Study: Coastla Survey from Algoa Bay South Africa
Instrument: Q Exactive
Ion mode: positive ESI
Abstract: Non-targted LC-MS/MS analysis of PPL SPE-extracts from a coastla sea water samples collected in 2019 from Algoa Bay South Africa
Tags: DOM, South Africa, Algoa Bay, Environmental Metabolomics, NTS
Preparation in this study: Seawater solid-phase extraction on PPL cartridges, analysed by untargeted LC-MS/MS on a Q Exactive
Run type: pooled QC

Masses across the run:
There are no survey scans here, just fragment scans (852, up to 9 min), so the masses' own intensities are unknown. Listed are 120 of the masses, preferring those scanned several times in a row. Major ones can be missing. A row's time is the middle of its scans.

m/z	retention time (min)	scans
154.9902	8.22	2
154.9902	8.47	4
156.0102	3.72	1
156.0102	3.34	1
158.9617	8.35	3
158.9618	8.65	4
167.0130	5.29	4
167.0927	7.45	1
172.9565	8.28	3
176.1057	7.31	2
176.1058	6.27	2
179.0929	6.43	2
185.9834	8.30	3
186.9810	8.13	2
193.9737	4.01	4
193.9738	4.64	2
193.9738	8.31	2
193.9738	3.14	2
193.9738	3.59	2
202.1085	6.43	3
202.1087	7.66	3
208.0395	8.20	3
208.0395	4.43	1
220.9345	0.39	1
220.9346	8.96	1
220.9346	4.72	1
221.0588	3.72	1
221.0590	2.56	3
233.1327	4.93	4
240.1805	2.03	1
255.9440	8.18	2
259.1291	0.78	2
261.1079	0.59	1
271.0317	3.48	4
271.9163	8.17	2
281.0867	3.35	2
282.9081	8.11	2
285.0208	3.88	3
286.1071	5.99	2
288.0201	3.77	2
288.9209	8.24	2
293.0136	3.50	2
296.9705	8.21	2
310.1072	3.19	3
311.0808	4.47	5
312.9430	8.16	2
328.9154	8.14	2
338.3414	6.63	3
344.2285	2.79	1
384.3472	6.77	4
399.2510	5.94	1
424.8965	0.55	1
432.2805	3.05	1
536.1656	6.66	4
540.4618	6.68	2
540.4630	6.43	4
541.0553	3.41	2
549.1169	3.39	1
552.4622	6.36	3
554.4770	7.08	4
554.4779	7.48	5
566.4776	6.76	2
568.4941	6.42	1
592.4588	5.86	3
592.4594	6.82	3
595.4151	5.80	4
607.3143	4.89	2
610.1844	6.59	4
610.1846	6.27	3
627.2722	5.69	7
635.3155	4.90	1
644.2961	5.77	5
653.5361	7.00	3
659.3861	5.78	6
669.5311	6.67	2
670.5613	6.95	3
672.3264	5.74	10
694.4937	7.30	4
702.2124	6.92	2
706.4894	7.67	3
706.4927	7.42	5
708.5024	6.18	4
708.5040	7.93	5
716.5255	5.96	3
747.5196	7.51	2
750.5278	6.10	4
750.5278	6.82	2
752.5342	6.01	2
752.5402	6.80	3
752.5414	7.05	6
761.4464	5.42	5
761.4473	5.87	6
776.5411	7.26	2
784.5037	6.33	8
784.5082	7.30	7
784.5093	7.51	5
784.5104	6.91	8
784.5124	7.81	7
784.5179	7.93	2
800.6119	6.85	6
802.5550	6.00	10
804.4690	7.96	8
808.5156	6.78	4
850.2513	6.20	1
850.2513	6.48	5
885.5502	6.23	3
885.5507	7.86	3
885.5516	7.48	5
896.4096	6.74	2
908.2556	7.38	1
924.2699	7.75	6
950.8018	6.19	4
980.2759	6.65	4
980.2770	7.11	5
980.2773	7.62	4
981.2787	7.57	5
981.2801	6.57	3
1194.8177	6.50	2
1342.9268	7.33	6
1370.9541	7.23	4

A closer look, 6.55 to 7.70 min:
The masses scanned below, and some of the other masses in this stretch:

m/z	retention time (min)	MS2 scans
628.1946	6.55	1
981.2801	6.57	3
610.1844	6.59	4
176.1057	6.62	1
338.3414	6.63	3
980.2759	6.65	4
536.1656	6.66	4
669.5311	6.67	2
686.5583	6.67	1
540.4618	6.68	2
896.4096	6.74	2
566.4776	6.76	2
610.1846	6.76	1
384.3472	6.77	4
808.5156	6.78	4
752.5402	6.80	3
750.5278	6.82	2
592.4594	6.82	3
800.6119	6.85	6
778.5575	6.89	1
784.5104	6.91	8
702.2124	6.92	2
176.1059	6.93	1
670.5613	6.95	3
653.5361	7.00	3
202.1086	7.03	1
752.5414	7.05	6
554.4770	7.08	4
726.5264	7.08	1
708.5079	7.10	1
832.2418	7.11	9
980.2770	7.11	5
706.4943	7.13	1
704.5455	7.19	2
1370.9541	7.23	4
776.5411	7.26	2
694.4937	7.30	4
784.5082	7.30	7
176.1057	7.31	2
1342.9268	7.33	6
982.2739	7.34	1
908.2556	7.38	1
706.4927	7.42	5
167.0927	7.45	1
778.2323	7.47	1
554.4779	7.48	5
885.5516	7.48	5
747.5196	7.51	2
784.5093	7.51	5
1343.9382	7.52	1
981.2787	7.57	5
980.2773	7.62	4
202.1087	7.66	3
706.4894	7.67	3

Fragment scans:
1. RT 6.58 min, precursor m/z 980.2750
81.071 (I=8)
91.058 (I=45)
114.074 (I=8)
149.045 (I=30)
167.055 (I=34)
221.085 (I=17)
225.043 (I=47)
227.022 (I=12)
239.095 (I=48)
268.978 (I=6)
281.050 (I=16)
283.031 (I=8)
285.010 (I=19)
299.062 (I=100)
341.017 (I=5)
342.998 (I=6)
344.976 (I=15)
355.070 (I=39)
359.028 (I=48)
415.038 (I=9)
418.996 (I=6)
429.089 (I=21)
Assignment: Low-mass fragments fit 149.045 C5H9O5+, 81.071 C6H9+. Formula: undetermined. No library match.

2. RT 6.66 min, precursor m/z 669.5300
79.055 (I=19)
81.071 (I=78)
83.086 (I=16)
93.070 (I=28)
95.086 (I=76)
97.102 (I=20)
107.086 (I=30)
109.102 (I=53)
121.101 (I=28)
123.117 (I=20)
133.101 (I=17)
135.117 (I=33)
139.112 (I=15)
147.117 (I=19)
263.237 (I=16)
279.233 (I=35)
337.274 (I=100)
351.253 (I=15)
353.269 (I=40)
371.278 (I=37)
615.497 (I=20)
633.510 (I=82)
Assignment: Ion formula probably C39H73O8+.
Annotated peaks:
79.055: C6H7+
81.071: C6H9+
83.086: C6H11+
93.070: C7H9+
95.086: C7H11+
97.102: C7H13+
107.086: C8H11+
109.102: C8H13+
121.101: C9H13+
123.117: C9H15+
133.101: C10H13+
135.117: C10H15+
139.112: C9H15O+
147.117: C11H15+
263.237: C18H31O+
279.233: C18H31O2+
337.274: C21H37O3+
351.253: C21H35O4+
353.269: C21H37O4+
615.497: C39H67O5+ loss of 3 H2O
633.510: C39H69O6+ loss of 2 H2O

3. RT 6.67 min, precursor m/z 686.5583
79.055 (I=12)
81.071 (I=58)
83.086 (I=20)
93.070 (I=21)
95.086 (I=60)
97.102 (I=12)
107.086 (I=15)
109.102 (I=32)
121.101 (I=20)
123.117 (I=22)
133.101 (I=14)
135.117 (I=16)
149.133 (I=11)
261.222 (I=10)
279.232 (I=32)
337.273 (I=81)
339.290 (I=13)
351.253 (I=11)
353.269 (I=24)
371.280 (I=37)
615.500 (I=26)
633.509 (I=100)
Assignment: Ion formula probably C39H76NO8+.
Annotated peaks:
79.055: C6H7+
81.071: C6H9+
83.086: C6H11+
93.070: C7H9+
95.086: C7H11+
97.102: C7H13+
107.086: C8H11+
109.102: C8H13+
121.101: C9H13+
123.117: C9H15+
133.101: C10H13+
135.117: C10H15+
149.133: C11H17+
261.222: C18H29O+
279.232: C18H31O2+
337.273: C21H37O3+
339.290: C21H39O3+
351.253: C21H35O4+
353.269: C21H37O4+
371.280: C21H39O5+
615.500: C39H67O5+
633.509: C39H69O6+ loss of 2 H2O + NH3

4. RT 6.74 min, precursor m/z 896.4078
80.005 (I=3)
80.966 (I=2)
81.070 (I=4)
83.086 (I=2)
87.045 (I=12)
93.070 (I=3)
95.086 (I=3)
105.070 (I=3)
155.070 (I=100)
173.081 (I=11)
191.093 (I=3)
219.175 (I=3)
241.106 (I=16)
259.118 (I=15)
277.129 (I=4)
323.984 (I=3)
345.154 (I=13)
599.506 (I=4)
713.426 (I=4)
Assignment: [M+NH4]+ of C40H62O21, probably CC(O)CC(=O)OC(C)CC(=O)OC(C)CC(=O)OC(C)CC(=O)OC(C)CC(=O)OC(C)CC(=O)OC(C)CC(=O)OC(C)CC(=O)OC(C)CC(=O)OC(C)CC(=O)O. Estimated probability 0.70. Class: Carboxylic acids and derivatives.
Annotated peaks:
81.070: C6H9+
87.045: C4H7O2+
155.070: C8H11O3+
173.081: C8H13O4+
259.118: C12H19O6+
345.154: C16H25O8+
Candidates for C40H62O21 [M+NH4]+, with the chance of each:
CC(O)CC(=O)OC(C)CC(=O)OC(C)CC(=O)OC(C)CC(=O)OC(C)CC(=O)OC(C)CC(=O)OC(C)CC(=O)OC(C)CC(=O)OC(C)CC(=O)OC(C)CC(=O)O (0.70)
other (0.30)

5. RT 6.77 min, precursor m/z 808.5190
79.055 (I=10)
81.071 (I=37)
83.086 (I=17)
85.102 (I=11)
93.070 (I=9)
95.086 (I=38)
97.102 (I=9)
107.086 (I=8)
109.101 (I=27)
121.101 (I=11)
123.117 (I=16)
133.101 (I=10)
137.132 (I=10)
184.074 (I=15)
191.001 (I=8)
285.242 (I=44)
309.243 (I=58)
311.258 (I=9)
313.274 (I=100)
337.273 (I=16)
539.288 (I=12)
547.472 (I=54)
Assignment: Low-mass fragments fit 137.132 C10H17+, 133.101 C10H13+, 123.117 C9H15+, 121.101 C9H13+, 109.101 C8H13+, 107.086 C8H11+, 97.102 C7H13+, 95.086 C7H11+, 93.070 C7H9+, 85.102 C6H13+, 83.086 C6H11+, 81.071 C6H9+, 79.055 C6H7+. Formula: undetermined. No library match.

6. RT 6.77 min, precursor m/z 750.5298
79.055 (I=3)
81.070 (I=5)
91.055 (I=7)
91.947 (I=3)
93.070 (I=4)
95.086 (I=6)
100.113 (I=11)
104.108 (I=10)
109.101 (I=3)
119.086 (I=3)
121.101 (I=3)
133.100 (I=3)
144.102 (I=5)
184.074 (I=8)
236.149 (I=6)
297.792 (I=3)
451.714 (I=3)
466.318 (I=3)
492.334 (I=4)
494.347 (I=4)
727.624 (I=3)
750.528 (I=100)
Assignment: DGTS 36:9, C46H71NO7, [M+H]+; DGTS or DGTA betaine lipid by its class-specific fragments.
Annotated peaks:
79.055: C6H7+
81.070: C6H9+
91.055: C7H7+
93.070: C7H9+
95.086: C7H11+
100.113: C6H14N+
109.101: C8H13+
119.086: C9H11+
121.101: C9H13+
144.102: C7H14NO2+
236.149: C10H22NO5+
466.318: C26H44NO6+
492.334: C28H46NO6+
494.347: C28H48NO6+
750.528: C46H72NO7+ precursor

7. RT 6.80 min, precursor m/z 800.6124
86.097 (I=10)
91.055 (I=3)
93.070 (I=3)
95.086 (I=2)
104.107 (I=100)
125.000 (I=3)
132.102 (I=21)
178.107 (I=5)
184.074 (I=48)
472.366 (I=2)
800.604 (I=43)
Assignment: Low-mass fragments fit 132.102 C6H14NO2+, 104.107 C5H14NO+, 86.097 C5H12N+. Often a marker: 104.107 (choline); isomers are possible. Formula: undetermined. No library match.

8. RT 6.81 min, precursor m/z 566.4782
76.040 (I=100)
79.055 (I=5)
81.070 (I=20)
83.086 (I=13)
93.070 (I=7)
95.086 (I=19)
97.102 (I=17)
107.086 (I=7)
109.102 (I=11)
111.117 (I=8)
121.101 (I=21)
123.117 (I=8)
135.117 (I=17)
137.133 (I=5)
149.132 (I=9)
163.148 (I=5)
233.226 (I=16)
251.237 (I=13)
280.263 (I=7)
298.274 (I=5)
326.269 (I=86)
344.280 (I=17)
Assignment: Composition C34H64NO5+; not identified further. Estimated probability 1.00. Class: Carboxylic acids and derivatives.
Annotated peaks:
76.040: C2H6NO2+
79.055: C6H7+
81.070: C6H9+
83.086: C6H11+
93.070: C7H9+
95.086: C7H11+
97.102: C7H13+
107.086: C8H11+
109.102: C8H13+
111.117: C8H15+
121.101: C9H13+
123.117: C9H15+
135.117: C10H15+
137.133: C10H17+
149.132: C11H17+
163.148: C12H19+
233.226: C17H29+
251.237: C17H31O+
298.274: C18H36NO2+
326.269: C19H36NO3+
344.280: C19H38NO4+

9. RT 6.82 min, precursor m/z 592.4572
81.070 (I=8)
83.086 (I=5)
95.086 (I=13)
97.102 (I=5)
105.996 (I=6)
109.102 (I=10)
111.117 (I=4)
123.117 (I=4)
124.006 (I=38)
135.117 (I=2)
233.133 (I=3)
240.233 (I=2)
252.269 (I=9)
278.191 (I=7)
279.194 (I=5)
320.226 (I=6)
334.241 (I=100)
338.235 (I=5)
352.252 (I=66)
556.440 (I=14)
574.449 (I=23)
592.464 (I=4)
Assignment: Likely formula C32H65NO6S ([M+H]+, ion C32H66NO6S+). Estimated probability 0.94. Class: Fatty Acyls.
Annotated peaks:
81.070: C6H9+
83.086: C6H11+
95.086: C7H11+
97.102: C7H13+
105.996: C2H4NO2S+
109.102: C8H13+
124.006: C2H6NO3S+
252.269: C17H34N+
320.226: C16H34NO3S+
334.241: C17H36NO3S+
338.235: C16H36NO4S+
352.252: C17H38NO4S+
556.440: C32H62NO4S+ loss of 2 H2O
574.449: C32H64NO5S+ loss of H2O
592.464: C32H66NO6S+ precursor
Candidates for C32H65NO6S [M+H]+, with the chance of each:
CC(C)CCCCCCCCCCCC(O)C(CS(=O)(=O)O)NC(=O)C(O)CCCCCCCCCCC(C)C (0.23)
CCCCCCCCCCCCCCC(O)C(CS(=O)(=O)O)NC(=O)C(O)CCCCCCCCCCCCC (0.03)
other (0.74)

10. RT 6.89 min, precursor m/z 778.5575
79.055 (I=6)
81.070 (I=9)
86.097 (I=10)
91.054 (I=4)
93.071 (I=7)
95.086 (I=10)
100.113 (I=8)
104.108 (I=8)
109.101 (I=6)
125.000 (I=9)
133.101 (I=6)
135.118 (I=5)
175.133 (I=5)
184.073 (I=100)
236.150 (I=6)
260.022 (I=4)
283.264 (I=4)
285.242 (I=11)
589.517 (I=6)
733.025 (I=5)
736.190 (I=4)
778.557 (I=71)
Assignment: Low-mass fragments fit 133.101 C10H13+, 109.101 C8H13+, 104.108 C5H14NO+, 100.113 C6H14N+, 95.086 C7H11+, 93.071 C7H9+, 86.097 C5H12N+, 81.070 C6H9+, 79.055 C6H7+. Formula: undetermined. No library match.

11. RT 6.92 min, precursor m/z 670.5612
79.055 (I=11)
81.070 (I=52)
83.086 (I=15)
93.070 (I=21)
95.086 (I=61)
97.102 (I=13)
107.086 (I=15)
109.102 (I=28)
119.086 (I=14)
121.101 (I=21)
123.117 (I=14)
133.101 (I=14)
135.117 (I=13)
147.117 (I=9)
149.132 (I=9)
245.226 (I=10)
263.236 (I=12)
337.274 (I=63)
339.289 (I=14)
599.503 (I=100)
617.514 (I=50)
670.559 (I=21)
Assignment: DGTS or DGTA betaine lipid; DGTS 29:0; C39H75NO7; [M+H]+.
Annotated peaks:
79.055: C6H7+
81.070: C6H9+
83.086: C6H11+
93.070: C7H9+
95.086: C7H11+
97.102: C7H13+
107.086: C8H11+
109.102: C8H13+
119.086: C9H11+
121.101: C9H13+
123.117: C9H15+
133.101: C10H13+
135.117: C10H15+
147.117: C11H15+
149.132: C11H17+
245.226: C18H29+
337.274: C21H37O3+
339.289: C21H39O3+
599.503: C39H67O4+
617.514: C39H69O5+ loss of 2 H2O + NH3
670.559: C39H76NO7+ precursor

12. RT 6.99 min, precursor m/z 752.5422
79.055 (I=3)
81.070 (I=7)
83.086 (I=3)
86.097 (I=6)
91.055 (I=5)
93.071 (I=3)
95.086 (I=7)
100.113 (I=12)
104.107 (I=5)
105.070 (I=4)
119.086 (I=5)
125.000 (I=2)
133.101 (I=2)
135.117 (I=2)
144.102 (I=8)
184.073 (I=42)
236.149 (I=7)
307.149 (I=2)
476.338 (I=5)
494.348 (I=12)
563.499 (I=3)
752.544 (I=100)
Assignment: DGTS or DGTA betaine lipid; DGTS 36:8; C46H73NO7; [M+H]+.
Annotated peaks:
79.055: C6H7+
81.070: C6H9+
83.086: C6H11+
91.055: C7H7+
93.071: C7H9+
95.086: C7H11+
100.113: C6H14N+
105.070: C8H9+
119.086: C9H11+
133.101: C10H13+
135.117: C10H15+
144.102: C7H14NO2+
236.149: C10H22NO5+
307.149: C24H19+
476.338: C28H46NO5+
494.348: C28H48NO6+
752.544: C46H74NO7+ precursor

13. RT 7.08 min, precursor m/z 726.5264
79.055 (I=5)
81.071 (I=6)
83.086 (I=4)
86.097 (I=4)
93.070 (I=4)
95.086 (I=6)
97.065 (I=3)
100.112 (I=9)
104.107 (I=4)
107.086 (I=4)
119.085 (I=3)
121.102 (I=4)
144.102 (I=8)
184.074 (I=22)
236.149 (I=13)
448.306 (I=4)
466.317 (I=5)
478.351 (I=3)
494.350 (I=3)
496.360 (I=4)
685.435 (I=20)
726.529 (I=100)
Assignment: Low-mass fragments fit 144.102 C7H14NO2+, 121.102 C9H13+, 119.085 C9H11+, 107.086 C8H11+, 104.107 C5H14NO+, 100.112 C6H14N+, 97.065 C6H9O+, 95.086 C7H11+, 93.070 C7H9+, 86.097 C5H12N+, 83.086 C6H11+, 81.071 C6H9+, 79.055 C6H7+. Often a marker: 104.107 (choline); isomers are possible. Formula: undetermined. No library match.

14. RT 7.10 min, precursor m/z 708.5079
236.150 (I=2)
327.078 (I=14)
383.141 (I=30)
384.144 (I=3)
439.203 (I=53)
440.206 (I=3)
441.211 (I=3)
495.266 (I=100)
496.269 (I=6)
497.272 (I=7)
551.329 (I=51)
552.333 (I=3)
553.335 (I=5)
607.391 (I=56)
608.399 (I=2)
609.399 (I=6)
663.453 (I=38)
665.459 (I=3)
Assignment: Mass differences fit C2H7N to 663.453. Ranked ion formulas (unconfirmed): C37H76NO7P2+ 0.36. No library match.

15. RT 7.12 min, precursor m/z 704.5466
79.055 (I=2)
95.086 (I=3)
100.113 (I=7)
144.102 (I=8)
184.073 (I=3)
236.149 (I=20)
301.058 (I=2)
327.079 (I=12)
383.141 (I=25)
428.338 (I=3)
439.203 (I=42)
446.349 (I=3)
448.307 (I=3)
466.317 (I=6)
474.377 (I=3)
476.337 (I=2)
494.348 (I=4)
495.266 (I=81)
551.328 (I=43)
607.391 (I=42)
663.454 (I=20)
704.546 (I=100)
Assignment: Fragments are those of a DGTS or DGTA betaine lipid. Mass fits DGTS 32:4, C42H73NO7, as [M+H]+.
Annotated peaks:
100.113: C6H14N+
144.102: C7H14NO2+
236.149: C10H22NO5+
446.349: C24H48NO6+
466.317: C26H44NO6+
494.348: C28H48NO6+
704.546: C42H74NO7+ precursor

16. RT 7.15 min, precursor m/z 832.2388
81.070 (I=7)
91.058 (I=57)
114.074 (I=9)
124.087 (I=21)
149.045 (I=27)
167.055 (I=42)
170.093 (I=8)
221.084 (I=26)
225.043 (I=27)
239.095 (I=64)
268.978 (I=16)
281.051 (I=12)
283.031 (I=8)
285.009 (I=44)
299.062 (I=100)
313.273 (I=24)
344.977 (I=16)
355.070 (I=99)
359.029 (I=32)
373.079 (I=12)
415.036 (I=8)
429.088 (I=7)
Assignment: Low-mass fragments fit 170.093 C7H12N3O2+, 149.045 C5H9O5+, 124.087 C6H10N3+, 81.070 C6H9+. Formula: undetermined. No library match.

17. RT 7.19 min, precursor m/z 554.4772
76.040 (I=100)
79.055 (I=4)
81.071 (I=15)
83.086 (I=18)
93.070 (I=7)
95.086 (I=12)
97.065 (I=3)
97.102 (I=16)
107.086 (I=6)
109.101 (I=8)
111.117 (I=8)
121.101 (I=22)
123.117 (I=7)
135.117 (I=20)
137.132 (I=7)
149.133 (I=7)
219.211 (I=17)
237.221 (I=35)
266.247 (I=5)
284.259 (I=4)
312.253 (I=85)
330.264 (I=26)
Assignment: Composition C33H64NO5+; not identified further. Estimated probability 1.00. Class: Carboxylic acids and derivatives.
Annotated peaks:
76.040: C2H6NO2+
79.055: C6H7+
81.071: C6H9+
83.086: C6H11+
93.070: C7H9+
95.086: C7H11+
97.102: C7H13+
107.086: C8H11+
109.101: C8H13+
111.117: C8H15+
121.101: C9H13+
123.117: C9H15+
135.117: C10H15+
137.132: C10H17+
149.133: C11H17+
219.211: C16H27+
237.221: C16H29O+
312.253: C18H34NO3+
330.264: C18H36NO4+

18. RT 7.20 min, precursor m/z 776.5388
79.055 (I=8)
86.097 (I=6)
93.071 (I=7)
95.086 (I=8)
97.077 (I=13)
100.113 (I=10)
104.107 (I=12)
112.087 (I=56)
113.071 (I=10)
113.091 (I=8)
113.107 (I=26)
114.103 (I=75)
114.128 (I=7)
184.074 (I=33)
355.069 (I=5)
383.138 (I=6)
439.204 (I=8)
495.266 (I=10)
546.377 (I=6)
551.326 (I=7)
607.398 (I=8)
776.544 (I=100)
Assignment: Low-mass fragments fit 114.128 C7H16N+, 114.103 C5H12N3+, 113.107 C6H13N2+, 113.071 C5H9N2O+, 112.087 C5H10N3+, 104.107 C5H14NO+, 100.113 C6H14N+, 97.077 C5H9N2+, 95.086 C7H11+, 93.071 C7H9+, 86.097 C5H12N+, 79.055 C6H7+. Often a marker: 104.107 (choline); isomers are possible. Formula: undetermined. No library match.

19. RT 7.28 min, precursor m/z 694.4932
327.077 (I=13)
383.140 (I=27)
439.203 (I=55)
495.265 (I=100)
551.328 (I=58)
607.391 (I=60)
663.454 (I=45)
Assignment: Mass differences fit CH5N to 663.454. Ranked ion formulas (unconfirmed): C36H74NO7P2+ 0.61. If right, neutral C36H73NO7P2, [M+H]+. If C36H74NO7P2+: peaks explained: 663.454 C35H69O7P2+, 607.391 C31H61O7P2+, 551.328 C27H53O7P2+, 495.265 C23H45O7P2+, 439.203 C19H37O7P2+, 383.140 C15H29O7P2+, 327.077 C11H21O7P2+. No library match.

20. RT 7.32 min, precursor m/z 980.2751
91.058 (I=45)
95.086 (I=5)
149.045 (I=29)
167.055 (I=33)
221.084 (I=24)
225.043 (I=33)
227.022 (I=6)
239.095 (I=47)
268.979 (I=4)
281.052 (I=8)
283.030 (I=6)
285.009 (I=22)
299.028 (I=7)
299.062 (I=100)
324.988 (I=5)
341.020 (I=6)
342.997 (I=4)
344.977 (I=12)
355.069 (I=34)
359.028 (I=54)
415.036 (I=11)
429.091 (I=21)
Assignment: Likely siloxane background ion. Estimated probability 0.95.

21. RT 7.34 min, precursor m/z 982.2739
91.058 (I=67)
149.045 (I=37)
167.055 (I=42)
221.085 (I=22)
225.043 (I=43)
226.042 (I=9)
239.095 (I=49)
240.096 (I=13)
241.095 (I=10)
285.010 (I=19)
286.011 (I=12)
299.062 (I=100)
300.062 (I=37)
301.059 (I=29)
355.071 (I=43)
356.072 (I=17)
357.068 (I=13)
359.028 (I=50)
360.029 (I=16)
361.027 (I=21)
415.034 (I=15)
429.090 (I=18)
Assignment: Likely siloxane background ion. Estimated probability 0.95.

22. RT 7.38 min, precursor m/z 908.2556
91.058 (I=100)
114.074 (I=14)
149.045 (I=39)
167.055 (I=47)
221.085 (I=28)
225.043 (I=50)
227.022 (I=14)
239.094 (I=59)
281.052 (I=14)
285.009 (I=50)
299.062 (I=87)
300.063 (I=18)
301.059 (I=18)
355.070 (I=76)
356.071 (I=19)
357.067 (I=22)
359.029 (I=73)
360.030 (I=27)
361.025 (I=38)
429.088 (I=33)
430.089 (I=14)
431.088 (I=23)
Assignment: Low-mass fragments fit 149.045 C5H9O5+. Formula: undetermined. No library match.

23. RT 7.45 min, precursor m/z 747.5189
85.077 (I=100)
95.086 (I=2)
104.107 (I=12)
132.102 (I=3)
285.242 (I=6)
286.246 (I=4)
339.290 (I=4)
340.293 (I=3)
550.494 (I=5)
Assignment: Low-mass fragments fit 104.107 C5H14NO+, 85.077 C4H9N2+. Formula: undetermined. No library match.

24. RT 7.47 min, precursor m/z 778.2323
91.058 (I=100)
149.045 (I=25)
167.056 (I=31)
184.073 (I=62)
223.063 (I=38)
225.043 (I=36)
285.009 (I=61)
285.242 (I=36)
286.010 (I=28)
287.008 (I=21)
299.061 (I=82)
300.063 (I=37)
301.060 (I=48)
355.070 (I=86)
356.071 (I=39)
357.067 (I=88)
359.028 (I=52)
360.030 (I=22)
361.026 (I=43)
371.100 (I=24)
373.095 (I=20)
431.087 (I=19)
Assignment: Formula: undetermined. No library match.

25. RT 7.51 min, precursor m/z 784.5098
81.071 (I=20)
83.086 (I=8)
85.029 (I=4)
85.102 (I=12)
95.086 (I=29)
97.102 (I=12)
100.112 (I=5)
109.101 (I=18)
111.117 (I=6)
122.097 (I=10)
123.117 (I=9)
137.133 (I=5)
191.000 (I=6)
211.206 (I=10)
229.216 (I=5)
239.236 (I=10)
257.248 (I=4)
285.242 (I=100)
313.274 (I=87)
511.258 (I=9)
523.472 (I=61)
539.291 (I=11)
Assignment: Low-mass fragments fit 137.133 C10H17+, 123.117 C9H15+, 122.097 C8H12N+, 111.117 C8H15+, 109.101 C8H13+, 100.112 C6H14N+, 97.102 C7H13+, 95.086 C7H11+, 85.102 C6H13+, 83.086 C6H11+, 81.071 C6H9+. Formula: undetermined. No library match.

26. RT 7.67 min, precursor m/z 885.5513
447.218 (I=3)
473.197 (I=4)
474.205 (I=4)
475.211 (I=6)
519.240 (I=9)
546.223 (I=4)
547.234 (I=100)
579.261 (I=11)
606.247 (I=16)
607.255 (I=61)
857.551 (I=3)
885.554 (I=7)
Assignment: [M+H]+ of C55H72N4O6; a weak lead is Pheophytin-b, C=Cc1c(C)c2cc3nc(c4c5[nH]c(cc6nc(cc1[nH]2)C(C=O)=C6CC)c(C)c5C(=O)C4C(=O)OC)C(CCC(=O)OCC=C(C)CCCC(C)CCCC(C)CCCC(C)C)C3C or something close to it. Estimated probability 0.66. Class: Tetrapyrroles and derivatives.
Annotated peaks:
519.240: C32H31N4O3+
547.234: C33H31N4O4+
579.261: C34H35N4O5+
606.247: C35H34N4O6+•
607.255: C35H35N4O6+
885.554: C55H73N4O6+ precursor

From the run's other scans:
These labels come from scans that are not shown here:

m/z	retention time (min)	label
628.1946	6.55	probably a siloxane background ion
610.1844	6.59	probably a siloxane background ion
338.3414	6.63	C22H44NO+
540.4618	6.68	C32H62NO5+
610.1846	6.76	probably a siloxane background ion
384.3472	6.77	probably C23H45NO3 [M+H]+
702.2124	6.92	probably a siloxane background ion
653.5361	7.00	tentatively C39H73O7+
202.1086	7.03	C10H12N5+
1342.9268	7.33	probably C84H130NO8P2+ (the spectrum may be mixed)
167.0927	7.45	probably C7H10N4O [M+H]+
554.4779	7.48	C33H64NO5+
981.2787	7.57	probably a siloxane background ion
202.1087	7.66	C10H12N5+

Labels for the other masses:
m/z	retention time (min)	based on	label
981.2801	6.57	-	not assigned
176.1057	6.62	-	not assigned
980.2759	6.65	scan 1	not assigned
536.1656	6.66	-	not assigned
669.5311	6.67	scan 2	tentatively C39H73O8+
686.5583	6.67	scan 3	tentatively C39H76NO8+
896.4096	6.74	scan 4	likely CC(O)CC(=O)OC(C)CC(=O)OC(C)CC(=O)OC(C)CC(=O)OC(C)CC(=O)OC(C)CC(=O)OC(C)CC(=O)OC(C)CC(=O)OC(C)CC(=O)OC(C)CC(=O)O, C40H62O21 [M+NH4]+
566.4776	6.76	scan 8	C34H64NO5+
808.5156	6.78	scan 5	not assigned
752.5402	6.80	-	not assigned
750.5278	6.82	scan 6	DGTS 36:9, C46H71NO7 [M+H]+
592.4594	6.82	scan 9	probably C32H65NO6S [M+H]+
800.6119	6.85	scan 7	not assigned
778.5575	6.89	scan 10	not assigned
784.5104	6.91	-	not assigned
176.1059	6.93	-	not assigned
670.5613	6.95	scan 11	DGTS 29:0, C39H75NO7 [M+H]+
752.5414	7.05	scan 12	DGTS 36:8, C46H73NO7 [M+H]+
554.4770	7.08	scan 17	C33H64NO5+
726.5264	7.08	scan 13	not assigned
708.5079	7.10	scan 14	not assigned
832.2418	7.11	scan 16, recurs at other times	not assigned (perhaps background, or a peak's tail)
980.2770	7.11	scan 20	probably a siloxane background ion
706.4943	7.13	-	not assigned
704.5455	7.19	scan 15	DGTS 32:4, C42H73NO7 [M+H]+
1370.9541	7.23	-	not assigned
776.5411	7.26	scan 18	not assigned
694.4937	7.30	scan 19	not assigned
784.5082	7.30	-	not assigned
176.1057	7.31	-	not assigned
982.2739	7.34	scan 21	probably a siloxane background ion
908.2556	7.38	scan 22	not assigned
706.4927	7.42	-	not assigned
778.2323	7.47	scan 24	not assigned
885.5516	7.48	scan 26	tentatively Pheophytin-b or an isomer, C55H72N4O6 [M+H]+
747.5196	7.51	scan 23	not assigned
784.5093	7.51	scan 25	not assigned
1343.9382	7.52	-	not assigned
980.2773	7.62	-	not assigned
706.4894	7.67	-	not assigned